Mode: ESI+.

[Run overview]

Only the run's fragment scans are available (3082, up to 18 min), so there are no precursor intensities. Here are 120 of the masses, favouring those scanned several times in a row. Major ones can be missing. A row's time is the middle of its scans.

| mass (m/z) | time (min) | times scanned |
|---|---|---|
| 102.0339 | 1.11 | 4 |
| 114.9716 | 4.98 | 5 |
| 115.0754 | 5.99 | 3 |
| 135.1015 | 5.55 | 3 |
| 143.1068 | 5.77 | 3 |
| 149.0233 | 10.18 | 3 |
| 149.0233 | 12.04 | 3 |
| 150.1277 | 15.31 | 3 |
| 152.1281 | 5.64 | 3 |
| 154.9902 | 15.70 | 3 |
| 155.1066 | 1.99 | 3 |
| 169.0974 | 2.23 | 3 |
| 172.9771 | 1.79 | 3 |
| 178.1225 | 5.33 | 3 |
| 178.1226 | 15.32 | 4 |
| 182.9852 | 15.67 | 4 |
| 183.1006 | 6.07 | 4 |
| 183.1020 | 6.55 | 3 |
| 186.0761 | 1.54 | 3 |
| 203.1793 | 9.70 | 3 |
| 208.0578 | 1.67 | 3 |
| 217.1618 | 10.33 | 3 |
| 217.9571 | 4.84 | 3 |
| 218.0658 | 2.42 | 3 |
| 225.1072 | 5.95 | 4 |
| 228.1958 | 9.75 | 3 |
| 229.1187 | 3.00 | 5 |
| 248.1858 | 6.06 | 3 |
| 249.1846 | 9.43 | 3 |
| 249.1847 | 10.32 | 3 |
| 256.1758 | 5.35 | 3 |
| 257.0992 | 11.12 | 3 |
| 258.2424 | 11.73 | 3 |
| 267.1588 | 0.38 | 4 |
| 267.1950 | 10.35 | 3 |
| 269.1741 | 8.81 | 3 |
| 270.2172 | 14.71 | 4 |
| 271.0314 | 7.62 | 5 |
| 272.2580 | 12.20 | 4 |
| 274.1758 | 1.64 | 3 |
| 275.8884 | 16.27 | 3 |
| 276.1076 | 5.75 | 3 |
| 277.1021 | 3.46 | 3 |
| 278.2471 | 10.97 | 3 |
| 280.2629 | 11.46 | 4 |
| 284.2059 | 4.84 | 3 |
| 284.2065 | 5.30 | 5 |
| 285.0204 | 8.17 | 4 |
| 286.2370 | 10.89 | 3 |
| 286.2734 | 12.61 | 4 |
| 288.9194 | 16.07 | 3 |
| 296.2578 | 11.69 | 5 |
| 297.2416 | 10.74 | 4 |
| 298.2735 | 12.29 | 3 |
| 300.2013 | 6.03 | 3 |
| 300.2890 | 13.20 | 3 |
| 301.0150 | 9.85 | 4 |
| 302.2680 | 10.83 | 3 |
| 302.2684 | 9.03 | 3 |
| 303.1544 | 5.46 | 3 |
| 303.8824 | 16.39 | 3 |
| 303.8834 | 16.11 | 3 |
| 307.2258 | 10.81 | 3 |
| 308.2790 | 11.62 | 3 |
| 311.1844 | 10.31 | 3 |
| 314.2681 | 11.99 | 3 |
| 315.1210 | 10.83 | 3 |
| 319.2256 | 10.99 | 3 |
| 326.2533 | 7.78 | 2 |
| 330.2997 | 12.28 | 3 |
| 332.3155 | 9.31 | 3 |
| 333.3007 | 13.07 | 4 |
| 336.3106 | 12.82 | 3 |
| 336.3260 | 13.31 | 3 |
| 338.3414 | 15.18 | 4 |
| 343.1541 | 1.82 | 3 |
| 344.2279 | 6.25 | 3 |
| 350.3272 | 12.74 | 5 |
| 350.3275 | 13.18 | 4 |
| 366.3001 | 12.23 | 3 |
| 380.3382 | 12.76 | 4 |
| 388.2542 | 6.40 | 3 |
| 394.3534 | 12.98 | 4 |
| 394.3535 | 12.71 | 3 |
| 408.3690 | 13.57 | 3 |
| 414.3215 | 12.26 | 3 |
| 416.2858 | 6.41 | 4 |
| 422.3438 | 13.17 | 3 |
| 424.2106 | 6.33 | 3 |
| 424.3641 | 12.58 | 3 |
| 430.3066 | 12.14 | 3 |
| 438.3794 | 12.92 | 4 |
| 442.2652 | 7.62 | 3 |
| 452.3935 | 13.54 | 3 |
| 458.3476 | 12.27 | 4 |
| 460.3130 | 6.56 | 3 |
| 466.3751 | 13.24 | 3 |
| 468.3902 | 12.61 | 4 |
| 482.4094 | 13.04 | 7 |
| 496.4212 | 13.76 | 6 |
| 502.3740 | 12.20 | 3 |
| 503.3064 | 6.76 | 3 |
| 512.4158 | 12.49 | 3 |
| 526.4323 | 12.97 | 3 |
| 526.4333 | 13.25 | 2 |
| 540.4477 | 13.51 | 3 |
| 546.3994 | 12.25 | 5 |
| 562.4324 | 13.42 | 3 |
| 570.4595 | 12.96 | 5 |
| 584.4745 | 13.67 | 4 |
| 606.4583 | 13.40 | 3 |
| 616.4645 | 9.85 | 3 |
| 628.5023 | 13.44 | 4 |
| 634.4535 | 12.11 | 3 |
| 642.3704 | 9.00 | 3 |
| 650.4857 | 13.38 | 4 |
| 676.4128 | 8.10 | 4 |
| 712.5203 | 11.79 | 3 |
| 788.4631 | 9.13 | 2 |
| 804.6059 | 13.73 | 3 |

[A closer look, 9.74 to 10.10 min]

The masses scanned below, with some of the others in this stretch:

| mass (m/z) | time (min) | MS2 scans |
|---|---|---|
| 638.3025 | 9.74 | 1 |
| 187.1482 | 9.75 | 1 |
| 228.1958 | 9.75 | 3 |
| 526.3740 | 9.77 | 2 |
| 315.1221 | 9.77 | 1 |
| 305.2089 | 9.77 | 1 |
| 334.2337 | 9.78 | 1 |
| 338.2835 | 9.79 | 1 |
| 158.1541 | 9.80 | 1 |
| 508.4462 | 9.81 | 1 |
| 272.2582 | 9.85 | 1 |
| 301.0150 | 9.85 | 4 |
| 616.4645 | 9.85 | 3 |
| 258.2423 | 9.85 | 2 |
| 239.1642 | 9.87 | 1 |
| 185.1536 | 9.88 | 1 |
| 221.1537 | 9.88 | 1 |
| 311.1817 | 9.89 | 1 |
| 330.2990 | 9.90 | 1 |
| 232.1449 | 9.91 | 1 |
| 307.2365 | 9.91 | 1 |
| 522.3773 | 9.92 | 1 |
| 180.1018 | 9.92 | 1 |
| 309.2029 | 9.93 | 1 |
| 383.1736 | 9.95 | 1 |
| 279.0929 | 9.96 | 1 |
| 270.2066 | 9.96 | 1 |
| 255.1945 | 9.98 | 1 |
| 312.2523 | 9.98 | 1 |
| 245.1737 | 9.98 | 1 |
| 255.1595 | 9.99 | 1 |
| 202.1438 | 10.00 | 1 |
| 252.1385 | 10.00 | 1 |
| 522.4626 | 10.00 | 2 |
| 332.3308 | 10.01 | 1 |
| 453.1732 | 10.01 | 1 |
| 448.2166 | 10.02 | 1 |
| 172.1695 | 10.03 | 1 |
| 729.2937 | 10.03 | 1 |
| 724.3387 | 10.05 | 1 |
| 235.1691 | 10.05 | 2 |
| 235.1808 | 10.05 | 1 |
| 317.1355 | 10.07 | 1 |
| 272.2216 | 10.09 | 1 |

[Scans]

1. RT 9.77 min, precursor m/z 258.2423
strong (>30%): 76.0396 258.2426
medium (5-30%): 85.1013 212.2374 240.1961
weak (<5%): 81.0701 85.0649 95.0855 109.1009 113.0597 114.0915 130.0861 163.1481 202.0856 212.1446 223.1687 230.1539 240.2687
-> Ion C15H32NO2+, likely [M+H]+ of C15H31NO2; structure open. (p = 0.93). Likely class: Carboxylic acids and derivatives.
Candidates for C15H31NO2 [M+H]+, with the chance of each:
0.10 2-(tridecan-2-ylamino)acetic acid, CCCCCCCCCCCC(C)NCC(=O)O
0.90 other
Peak assignments:
76.0396: C2H6NO2+ loss of C13H26
85.1013: C6H13+ loss of C9H19NO2
95.0855: C7H11+
114.0915: C6H12NO+ loss of C9H20O
130.0861: C6H12NO2+ loss of C9H20
163.1481: C12H19+
212.2374: C14H30N+ loss of CH2O2
258.2426: C15H32NO2+ precursor

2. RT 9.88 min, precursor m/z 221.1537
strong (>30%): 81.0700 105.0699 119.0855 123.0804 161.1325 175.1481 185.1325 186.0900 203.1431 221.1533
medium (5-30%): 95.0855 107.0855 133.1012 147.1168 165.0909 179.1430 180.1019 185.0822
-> Composition C14H21O2+; not identified further. (p = 1.00).
Peak assignments:
81.0700: C6H9+ loss of C8H12O2
95.0855: C7H11+ loss of C7H10O2
105.0699: C8H9+ loss of C6H12O2
107.0855: C8H11+ loss of C6H10O2
119.0855: C9H11+ loss of C5H10O2
123.0804: C8H11O+ loss of C6H10O
133.1012: C10H13+ loss of C4H8O2
147.1168: C11H15+ loss of C3H6O2
161.1325: C12H17+ loss of C2H4O2
165.0909: C10H13O2+ loss of C4H8
175.1481: C13H19+ loss of CH2O2
179.1430: C12H19O+ loss of C2H2O
185.1325: C14H17+ loss of 2 H2O
203.1431: C14H19O+ loss of H2O
221.1533: C14H21O2+ precursor

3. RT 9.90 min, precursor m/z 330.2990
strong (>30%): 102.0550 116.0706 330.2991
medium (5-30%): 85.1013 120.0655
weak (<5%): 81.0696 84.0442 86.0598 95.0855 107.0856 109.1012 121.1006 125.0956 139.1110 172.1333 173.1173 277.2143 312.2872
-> Tentatively CCCCCCCCCCCCCCCNC(C(=O)O)C(C)O or a related isomer (C19H39NO3, [M+H]+). (p = 0.50).
Peak assignments:
85.1013: C6H13+
95.0855: C7H11+
102.0550: C4H8NO2+
107.0856: C8H11+
109.1012: C8H13+
116.0706: C5H10NO2+
120.0655: C4H10NO3+
139.1110: C9H15O+
172.1333: C9H18NO2+ loss of C10H22O
173.1173: C9H17O3+ loss of C10H23N
330.2991: C19H40NO3+ precursor

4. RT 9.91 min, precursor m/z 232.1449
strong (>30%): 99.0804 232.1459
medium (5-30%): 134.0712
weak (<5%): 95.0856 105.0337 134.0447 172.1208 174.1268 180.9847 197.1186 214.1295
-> Ion formula probably C13H18N3O+. (p = 0.51).
Candidates for C13H17N3O [M+H]+, with the chance of each:
0.14 N-(1H-benzimidazol-2-yl)hexanamide, CCCCCC(=O)Nc1nc2ccccc2[nH]1
0.86 other
Peak assignments:
99.0804: C6H11O+ loss of C7H7N3
134.0712: C7H8N3+ loss of C6H10O
232.1459: C13H18N3O+ precursor

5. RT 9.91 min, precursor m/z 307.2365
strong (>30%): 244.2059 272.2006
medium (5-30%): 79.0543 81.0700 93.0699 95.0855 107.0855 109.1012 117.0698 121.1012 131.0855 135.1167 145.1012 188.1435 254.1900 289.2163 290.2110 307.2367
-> Composition C18H31N2O2+; not identified further. (p = 0.99).
Candidates for C18H27NO2 [M+NH4]+, with the chance of each:
0.15 N#CCCCCC=CCC=CCC=CCCCCC(=O)O (in silico)
0.85 other
Peak assignments:
79.0543: C6H7+
81.0700: C6H9+
93.0699: C7H9+
95.0855: C7H11+
107.0855: C8H11+
109.1012: C8H13+ loss of C10H18N2O2
117.0698: C9H9+ loss of C9H22N2O2
121.1012: C9H13+ loss of C9H18N2O2
131.0855: C10H11+ loss of C8H20N2O2
135.1167: C10H15+ loss of C8H16N2O2
145.1012: C11H13+ loss of C7H18N2O2
188.1435: C13H18N+ loss of C5H13NO2
244.2059: C17H26N+ loss of CH5NO2
254.1900: C18H24N+ loss of 2 H2O + NH3
272.2006: C18H26NO+ loss of H2O + NH3
290.2110: C18H28NO2+ loss of NH3
307.2367: C18H31N2O2+ precursor

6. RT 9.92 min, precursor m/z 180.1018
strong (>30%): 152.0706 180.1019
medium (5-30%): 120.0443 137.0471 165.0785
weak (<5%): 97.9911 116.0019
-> Ion C10H14NO2+, likely [M+H]+ of C10H13NO2; structure open. (p = 1.00).
Candidates for C10H13NO2 [M+H]+, with the chance of each:
0.46 ethyl 4-(methylamino)benzoate, CCOC(=O)c1ccc(NC)cc1
0.54 other
Peak assignments:
120.0443: C7H6NO+ loss of C3H8O
137.0471: C7H7NO2+•
152.0706: C8H10NO2+ loss of C2H4
165.0785: C9H11NO2+•
180.1019: C10H14NO2+ precursor

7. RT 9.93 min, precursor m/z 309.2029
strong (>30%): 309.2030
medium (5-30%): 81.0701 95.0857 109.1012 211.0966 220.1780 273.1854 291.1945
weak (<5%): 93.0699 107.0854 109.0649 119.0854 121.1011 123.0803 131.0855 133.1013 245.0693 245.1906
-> By mass alone: 109.1012 C8H13+, 109.0649 C7H9O+, 107.0854 C8H11+, 95.0857 C7H11+, 93.0699 C7H9+, 81.0701 C6H9+.

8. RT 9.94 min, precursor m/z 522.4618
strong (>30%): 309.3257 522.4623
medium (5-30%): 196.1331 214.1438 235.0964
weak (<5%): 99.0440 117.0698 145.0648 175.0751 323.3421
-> Candidate ion formulas, none certain: C31H60N3O3+ 0.71. If right, neutral C31H59N3O3, [M+H]+. Under C31H60N3O3+: peaks explained: 309.3257 C20H41N2+, 214.1438 C11H20NO3+, 196.1331 C11H18NO2+, 175.0751 C11H11O2+, 145.0648 C10H9O+, 99.0440 C5H7O2+.

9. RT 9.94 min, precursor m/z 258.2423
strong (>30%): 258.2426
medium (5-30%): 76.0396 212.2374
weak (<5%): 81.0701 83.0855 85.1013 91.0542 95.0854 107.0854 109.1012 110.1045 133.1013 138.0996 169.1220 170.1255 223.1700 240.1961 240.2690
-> Ion C15H32NO2+, likely [M+H]+ of C15H31NO2; structure open. (p = 0.97). Likely class: Carboxylic acids and derivatives.
Candidates for C15H31NO2 [M+H]+, with the chance of each:
0.21 2-(tridecylamino)acetic acid, CCCCCCCCCCCCCNCC(=O)O
0.79 other
Peak assignments:
76.0396: C2H6NO2+ loss of C13H26
81.0701: C6H9+
83.0855: C6H11+ loss of C9H21NO2
85.1013: C6H13+ loss of C9H19NO2
91.0542: C7H7+
95.0854: C7H11+
109.1012: C8H13+
133.1013: C10H13+
212.2374: C14H30N+ loss of CH2O2
258.2426: C15H32NO2+ precursor

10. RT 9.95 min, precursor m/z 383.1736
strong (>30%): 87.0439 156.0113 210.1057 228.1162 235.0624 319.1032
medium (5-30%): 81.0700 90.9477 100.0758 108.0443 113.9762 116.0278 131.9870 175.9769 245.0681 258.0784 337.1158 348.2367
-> Likely iron adduct ion: FeC16H31N4O3+. This scan alone may not settle the call. (p = 0.63)

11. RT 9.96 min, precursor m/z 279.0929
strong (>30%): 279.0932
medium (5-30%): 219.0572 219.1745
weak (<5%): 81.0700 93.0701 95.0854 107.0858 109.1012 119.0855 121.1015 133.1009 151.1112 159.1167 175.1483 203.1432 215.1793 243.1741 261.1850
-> Composition C18H16OP+; not identified further.

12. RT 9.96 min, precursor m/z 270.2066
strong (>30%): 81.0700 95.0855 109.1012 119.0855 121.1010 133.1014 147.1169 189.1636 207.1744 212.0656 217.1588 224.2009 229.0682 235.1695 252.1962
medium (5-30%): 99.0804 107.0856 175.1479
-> Composition C15H28NO3+; not identified further. (p = 1.00).
Peak assignments:
81.0700: C6H9+ loss of C9H19NO3
95.0855: C7H11+ loss of C8H17NO3
99.0804: C6H11O+ loss of C9H17NO2
107.0856: C8H11+ loss of C7H17NO3
109.1012: C8H13+ loss of C7H15NO3
119.0855: C9H11+
121.1010: C9H13+ loss of C6H15NO3
133.1014: C10H13+
147.1169: C11H15+
175.1479: C13H19+
189.1636: C14H21+
207.1744: C14H23O+ loss of CH5NO2
217.1588: C15H21O+ loss of 2 H2O + NH3
224.2009: C14H26NO+ loss of CH2O2
235.1695: C15H23O2+ loss of H2O + NH3
252.1962: C15H26NO2+ loss of H2O

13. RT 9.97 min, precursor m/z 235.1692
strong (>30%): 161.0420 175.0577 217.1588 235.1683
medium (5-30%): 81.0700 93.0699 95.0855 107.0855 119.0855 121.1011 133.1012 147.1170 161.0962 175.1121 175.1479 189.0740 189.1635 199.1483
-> Composition C15H23O2+; not identified further. (p = 1.00).
Peak assignments:
81.0700: C6H9+ loss of C9H14O2
93.0699: C7H9+ loss of C8H14O2
95.0855: C7H11+ loss of C8H12O2
107.0855: C8H11+ loss of C7H12O2
119.0855: C9H11+ loss of C6H12O2
121.1011: C9H13+ loss of C6H10O2
133.1012: C10H13+ loss of C5H10O2
147.1170: C11H15+ loss of C4H8O2
161.0962: C11H13O+ loss of C4H10O
175.1121: C12H15O+ loss of C3H8O
175.1479: C13H19+ loss of C2H4O2
189.1635: C14H21+ loss of CH2O2
199.1483: C15H19+ loss of 2 H2O
217.1588: C15H21O+ loss of H2O
235.1683: C15H23O2+ precursor

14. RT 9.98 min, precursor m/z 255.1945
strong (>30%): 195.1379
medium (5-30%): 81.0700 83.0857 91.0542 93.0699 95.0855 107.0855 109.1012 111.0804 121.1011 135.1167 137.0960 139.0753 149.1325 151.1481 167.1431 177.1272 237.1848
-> Composition C15H27O3+; not identified further. (p = 1.00).
Peak assignments:
81.0700: C6H9+ loss of C9H18O3
83.0857: C6H11+ loss of C9H16O3
91.0542: C7H7+
93.0699: C7H9+ loss of C8H18O3
95.0855: C7H11+ loss of C8H16O3
107.0855: C8H11+ loss of C7H16O3
109.1012: C8H13+ loss of C7H14O3
111.0804: C7H11O+ loss of C8H16O2
121.1011: C9H13+ loss of C6H14O3
135.1167: C10H15+ loss of C5H12O3
137.0960: C9H13O+ loss of C6H14O2
139.0753: C8H11O2+ loss of C7H16O
149.1325: C11H17+ loss of C4H10O3
151.1481: C11H19+ loss of C4H8O3
167.1431: C11H19O+ loss of C4H8O2
177.1272: C12H17O+
195.1379: C12H19O2+ loss of C3H8O
237.1848: C15H25O2+ loss of H2O

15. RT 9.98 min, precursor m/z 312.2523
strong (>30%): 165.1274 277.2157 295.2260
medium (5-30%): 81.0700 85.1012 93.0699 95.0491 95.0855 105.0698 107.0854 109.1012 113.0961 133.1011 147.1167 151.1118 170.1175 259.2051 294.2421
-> Composition C18H34NO3+; not identified further. (p = 1.00).
Peak assignments:
81.0700: C6H9+
85.1012: C6H13+
93.0699: C7H9+
95.0491: C6H7O+
95.0855: C7H11+
105.0698: C8H9+
107.0854: C8H11+
109.1012: C8H13+
113.0961: C7H13O+ loss of C11H21NO2
133.1011: C10H13+
147.1167: C11H15+
151.1118: C10H15O+ loss of C8H19NO2
165.1274: C11H17O+ loss of C7H17NO2
170.1175: C9H16NO2+ loss of C9H18O
259.2051: C18H27O+ loss of 2 H2O + NH3
277.2157: C18H29O2+ loss of H2O + NH3
294.2421: C18H32NO2+ loss of H2O
295.2260: C18H31O3+ loss of NH3

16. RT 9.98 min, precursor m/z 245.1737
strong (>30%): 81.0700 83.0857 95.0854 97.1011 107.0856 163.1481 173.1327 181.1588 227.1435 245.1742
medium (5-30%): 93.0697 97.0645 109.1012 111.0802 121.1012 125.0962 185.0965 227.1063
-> Tentatively Brassylic acid, O=C(O)CCCCCCCCCCCC(=O)O or a related isomer (C13H24O4, [M+H]+). (p = 0.60).
Peak assignments:
81.0700: C6H9+ loss of C7H16O4
83.0857: C6H11+ loss of C7H14O4
93.0697: C7H9+
95.0854: C7H11+ loss of C6H14O4
97.0645: C6H9O+ loss of C7H16O3
97.1011: C7H13+ loss of C6H12O4
107.0856: C8H11+
109.1012: C8H13+ loss of C5H12O4
111.0802: C7H11O+ loss of C6H14O3
121.1012: C9H13+
125.0962: C8H13O+ loss of C5H12O3
163.1481: C12H19+
173.1327: C13H17+
181.1588: C12H21O+ loss of CH2O2 + H2O
245.1742: C13H25O4+ precursor

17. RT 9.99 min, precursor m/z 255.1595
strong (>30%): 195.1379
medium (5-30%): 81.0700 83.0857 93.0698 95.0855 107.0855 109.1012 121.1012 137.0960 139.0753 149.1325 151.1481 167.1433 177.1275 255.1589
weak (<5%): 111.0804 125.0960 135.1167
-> Composition C14H23O4+; not identified further. (p = 0.99).
Peak assignments:
81.0700: C6H9+ loss of C8H14O4
83.0857: C6H11+ loss of C8H12O4
93.0698: C7H9+ loss of C7H14O4
95.0855: C7H11+ loss of C7H12O4
107.0855: C8H11+ loss of C6H12O4
109.1012: C8H13+ loss of C6H10O4
111.0804: C7H11O+ loss of C7H12O3
121.1012: C9H13+ loss of C5H10O4
125.0960: C8H13O+ loss of C6H10O3
135.1167: C10H15+ loss of C4H8O4
137.0960: C9H13O+ loss of C5H10O3
139.0753: C8H11O2+ loss of C6H12O2
149.1325: C11H17+ loss of C3H6O4
151.1481: C11H19+ loss of C3H4O4
167.1433: C11H19O+ loss of C3H4O3
177.1275: C12H17O+ loss of C2H6O3
195.1379: C12H19O2+ loss of C2H4O2
255.1589: C14H23O4+ precursor

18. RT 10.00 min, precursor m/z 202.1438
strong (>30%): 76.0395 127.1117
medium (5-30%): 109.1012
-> [M+H]+ of C10H19NO3: Capryloylglycine, CCCCCCCC(=O)NCC(=O)O. (p = 1.00). Likely class: Carboxylic acids and derivatives.
Candidates for C10H19NO3 [M+H]+, with the chance of each:
1.00 Capryloylglycine, CCCCCCCC(=O)NCC(=O)O
0.00 other
Peak assignments:
76.0395: C2H6NO2+ loss of C8H14O
109.1012: C8H13+ loss of C2H7NO3
127.1117: C8H15O+ loss of C2H5NO2

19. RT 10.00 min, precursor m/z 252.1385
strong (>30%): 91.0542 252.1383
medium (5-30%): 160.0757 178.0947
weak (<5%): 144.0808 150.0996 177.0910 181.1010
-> Composition C17H18NO+; not identified further. (p = 1.00).
Peak assignments:
91.0542: C7H7+ loss of C10H11NO
160.0757: C10H10NO+ loss of C7H8
181.1010: C14H13+ loss of C3H5NO
252.1383: C17H18NO+ precursor

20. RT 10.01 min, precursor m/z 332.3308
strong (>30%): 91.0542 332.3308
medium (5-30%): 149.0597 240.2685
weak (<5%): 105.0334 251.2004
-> Composition C23H42N+; not identified further. (p = 1.00). Likely class: Benzene and substituted derivatives.
Peak assignments:
91.0542: C7H7+
240.2685: C16H34N+ loss of C7H8
332.3308: C23H42N+ precursor

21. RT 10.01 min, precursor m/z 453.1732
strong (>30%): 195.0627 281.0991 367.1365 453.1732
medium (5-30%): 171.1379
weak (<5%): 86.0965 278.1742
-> Tentatively CC1CC(=O)OC(C)CC(=O)OC(C)CC(=O)OC(C)CC(=O)OC(C)CC(=O)O1 (C20H30O10, [M+Na]+). (p = 0.50). Likely class: Carboxylic acids and derivatives.
Candidates for C20H30O10 [M+Na]+, with the chance of each:
0.50 CC1CC(=O)OC(C)CC(=O)OC(C)CC(=O)OC(C)CC(=O)OC(C)CC(=O)O1
0.04 CCC1OC(=O)C(CC)OC(=O)C(CC)OC(=O)C(CC)OC(=O)C(CC)OC1=O
0.46 other
Peak assignments:
171.1379: C10H19O2+
195.0627: C8H12NaO4+
281.0991: C12H18NaO6+ loss of C8H12O4
367.1365: C16H24NaO8+ loss of C4H6O2
453.1732: C20H30NaO10+ precursor

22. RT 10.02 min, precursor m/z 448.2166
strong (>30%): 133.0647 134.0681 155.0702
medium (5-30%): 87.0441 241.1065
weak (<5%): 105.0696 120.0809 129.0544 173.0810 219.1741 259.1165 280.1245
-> Comes out with scan 21, and the two masses fit one molecule, C20H30O10, as [M+Na]+ there and [M+NH4]+ here. So this ion is probably C20H34NO10+.
Peak assignments:
87.0441: C4H7O2+
133.0647: C9H9O+
155.0702: C8H11O3+
173.0810: C8H13O4+
241.1065: C12H17O5+
259.1165: C12H19O6+ loss of C8H15NO4

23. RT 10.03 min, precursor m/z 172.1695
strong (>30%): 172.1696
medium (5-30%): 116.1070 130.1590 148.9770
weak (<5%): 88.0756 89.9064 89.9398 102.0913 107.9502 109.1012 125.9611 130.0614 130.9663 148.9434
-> Tentatively N,N-Dibutylacetamide, CCCCN(CCCC)C(C)=O (C10H21NO, [M+H]+). (p = 0.61). Likely class: Carboxylic acids and derivatives. This scan alone may not settle the call.
Candidates for C10H21NO [M+H]+, with the chance of each:
0.61 N,N-Dibutylacetamide, CCCCN(CCCC)C(C)=O
0.39 other
Peak assignments:
88.0756: C4H10NO+ loss of C6H12
102.0913: C5H12NO+ loss of C5H10
109.1012: C8H13+
116.1070: C6H14NO+ loss of C4H8
130.1590: C8H20N+ loss of C2H2O
172.1696: C10H22NO+ precursor

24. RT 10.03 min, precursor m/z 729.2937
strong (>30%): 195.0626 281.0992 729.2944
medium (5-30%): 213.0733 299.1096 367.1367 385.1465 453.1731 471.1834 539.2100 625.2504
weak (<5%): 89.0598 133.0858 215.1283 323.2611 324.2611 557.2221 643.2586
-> Ion C32H50NaO17+, likely [M+Na]+ of C32H50O17; structure open. (p = 0.99). Likely class: Carboxylic acids and derivatives.
Candidates for C32H50O17 [M+Na]+, with the chance of each:
0.23 CC(O)CC(=O)OC(C)CC(=O)OC(C)CC(=O)OC(C)CC(=O)OC(C)CC(=O)OC(C)CC(=O)OC(C)CC(=O)OC(C)CC(=O)O (in silico)
0.77 other
Peak assignments:
195.0626: C8H12NaO4+
213.0733: C8H14NaO5+
281.0992: C12H18NaO6+
299.1096: C12H20NaO7+
385.1465: C16H26NaO9+
729.2944: C32H50NaO17+ precursor

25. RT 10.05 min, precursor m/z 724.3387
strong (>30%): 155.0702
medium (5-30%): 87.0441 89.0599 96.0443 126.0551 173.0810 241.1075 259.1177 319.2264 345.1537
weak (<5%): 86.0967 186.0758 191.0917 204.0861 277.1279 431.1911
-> Appears at about the same time as scan 24, and the two masses fit one molecule, C32H50O17, as [M+Na]+ there and [M+NH4]+ here. The ion is then C32H54NO17+.
Candidates for C32H50O17 [M+NH4]+, with the chance of each:
0.24 CC(O)CC(=O)OC(C)CC(=O)OC(C)CC(=O)OC(C)CC(=O)OC(C)CC(=O)OC(C)CC(=O)OC(C)CC(=O)OC(C)CC(=O)O (in silico)
0.76 other
Peak assignments:
87.0441: C4H7O2+
89.0599: C4H9O2+
155.0702: C8H11O3+
173.0810: C8H13O4+
241.1075: C12H17O5+
259.1177: C12H19O6+
319.2264: C20H31O3+
345.1537: C16H25O8+

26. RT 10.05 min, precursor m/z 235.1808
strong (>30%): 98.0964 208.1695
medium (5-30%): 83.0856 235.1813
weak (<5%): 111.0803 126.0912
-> Candidate ion formulas, none certain: C14H23N2O+ 0.84. If right, neutral C14H22N2O, [M+H]+. Under C14H23N2O+: peaks explained: 208.1695 C13H22NO+, 98.0964 C6H12N+, 83.0856 C6H11+. Mass differences fit HCN to 208.1695.

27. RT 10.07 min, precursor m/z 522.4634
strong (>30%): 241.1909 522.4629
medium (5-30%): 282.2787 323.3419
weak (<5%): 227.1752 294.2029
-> Candidate ion formulas, none certain: C31H60N3O3+ 0.65. If right, neutral C31H59N3O3, [M+H]+. Under C31H60N3O3+: assigned ions: 323.3419 C21H43N2+, 282.2787 C18H36NO+, 241.1909 C13H25N2O2+, 227.1752 C12H23N2O2+.

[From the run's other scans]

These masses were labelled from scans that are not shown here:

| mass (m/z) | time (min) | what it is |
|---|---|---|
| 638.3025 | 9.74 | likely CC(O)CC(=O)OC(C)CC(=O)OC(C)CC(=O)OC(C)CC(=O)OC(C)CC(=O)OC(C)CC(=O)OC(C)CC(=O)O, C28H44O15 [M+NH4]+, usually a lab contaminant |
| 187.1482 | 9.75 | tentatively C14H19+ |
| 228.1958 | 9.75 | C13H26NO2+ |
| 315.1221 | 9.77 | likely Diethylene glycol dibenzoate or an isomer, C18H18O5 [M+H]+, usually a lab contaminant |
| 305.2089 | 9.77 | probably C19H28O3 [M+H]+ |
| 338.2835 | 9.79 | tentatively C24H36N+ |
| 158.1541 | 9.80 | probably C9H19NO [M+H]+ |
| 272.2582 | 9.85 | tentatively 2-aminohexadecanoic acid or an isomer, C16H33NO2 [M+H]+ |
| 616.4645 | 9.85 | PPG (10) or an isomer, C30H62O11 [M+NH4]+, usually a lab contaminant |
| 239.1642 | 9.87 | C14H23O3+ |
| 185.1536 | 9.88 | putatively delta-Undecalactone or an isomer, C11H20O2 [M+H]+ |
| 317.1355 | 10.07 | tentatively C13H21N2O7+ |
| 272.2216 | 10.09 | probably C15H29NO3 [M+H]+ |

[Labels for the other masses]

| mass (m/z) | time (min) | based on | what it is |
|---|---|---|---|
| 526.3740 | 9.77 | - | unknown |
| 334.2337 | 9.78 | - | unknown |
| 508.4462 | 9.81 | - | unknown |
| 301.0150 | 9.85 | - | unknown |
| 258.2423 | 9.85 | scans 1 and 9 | probably C15H31NO2 [M+H]+ |
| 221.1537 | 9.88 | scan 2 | C14H21O2+ |
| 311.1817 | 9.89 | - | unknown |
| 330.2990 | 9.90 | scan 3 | tentatively CCCCCCCCCCCCCCCNC(C(=O)O)C(C)O or an isomer, C19H39NO3 [M+H]+ |
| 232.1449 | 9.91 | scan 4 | tentatively C13H18N3O+ |
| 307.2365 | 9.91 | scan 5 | C18H31N2O2+ |
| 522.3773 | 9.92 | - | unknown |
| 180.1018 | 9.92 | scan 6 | probably C10H13NO2 [M+H]+ |
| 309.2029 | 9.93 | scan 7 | unknown |
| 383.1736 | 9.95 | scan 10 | probably an iron adduct ion |
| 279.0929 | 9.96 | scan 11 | probably C18H16OP+ |
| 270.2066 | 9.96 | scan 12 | C15H28NO3+ |
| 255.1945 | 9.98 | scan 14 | C15H27O3+ |
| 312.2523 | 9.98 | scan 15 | C18H34NO3+ |
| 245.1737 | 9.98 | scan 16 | tentatively Brassylic acid or an isomer, C13H24O4 [M+H]+, usually a lab contaminant |
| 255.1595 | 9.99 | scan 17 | C14H23O4+ |
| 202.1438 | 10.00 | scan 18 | Capryloylglycine, C10H19NO3 [M+H]+ |
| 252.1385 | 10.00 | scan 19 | C17H18NO+ |
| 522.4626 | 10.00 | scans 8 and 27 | unknown |
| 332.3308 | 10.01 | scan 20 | C23H42N+ |
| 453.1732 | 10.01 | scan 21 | tentatively CC1CC(=O)OC(C)CC(=O)OC(C)CC(=O)OC(C)CC(=O)OC(C)CC(=O)O1, C20H30O10 [M+Na]+, usually a lab contaminant |
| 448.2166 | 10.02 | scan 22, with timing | probably [M+NH4]+ of the molecule that gives 453.1732 (C20H30O10), usually a lab contaminant |
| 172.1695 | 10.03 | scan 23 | tentatively N,N-Dibutylacetamide, C10H21NO [M+H]+, usually a lab contaminant |
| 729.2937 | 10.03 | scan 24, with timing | probably [M+Na]+ of the molecule that gives 724.3387 (C32H50O17) |
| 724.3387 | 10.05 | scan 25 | probably C32H50O17 [M+NH4]+ |
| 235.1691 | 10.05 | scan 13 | C15H23O2+ |
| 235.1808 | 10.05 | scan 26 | unknown |

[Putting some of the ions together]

- At 10.01 min, 2 masses probably come from one molecule, tentatively CC1CC(=O)OC(C)CC(=O)OC(C)CC(=O)OC(C)CC(=O)OC(C)CC(=O)O1 (C20H30O10), usually a lab contaminant: 453.1732 [M+Na]+ and 448.2166 [M+NH4]+.
- At 10.05 min, 2 masses probably come from one molecule, C32H50O17: 724.3387 [M+NH4]+ and 729.2937 [M+Na]+.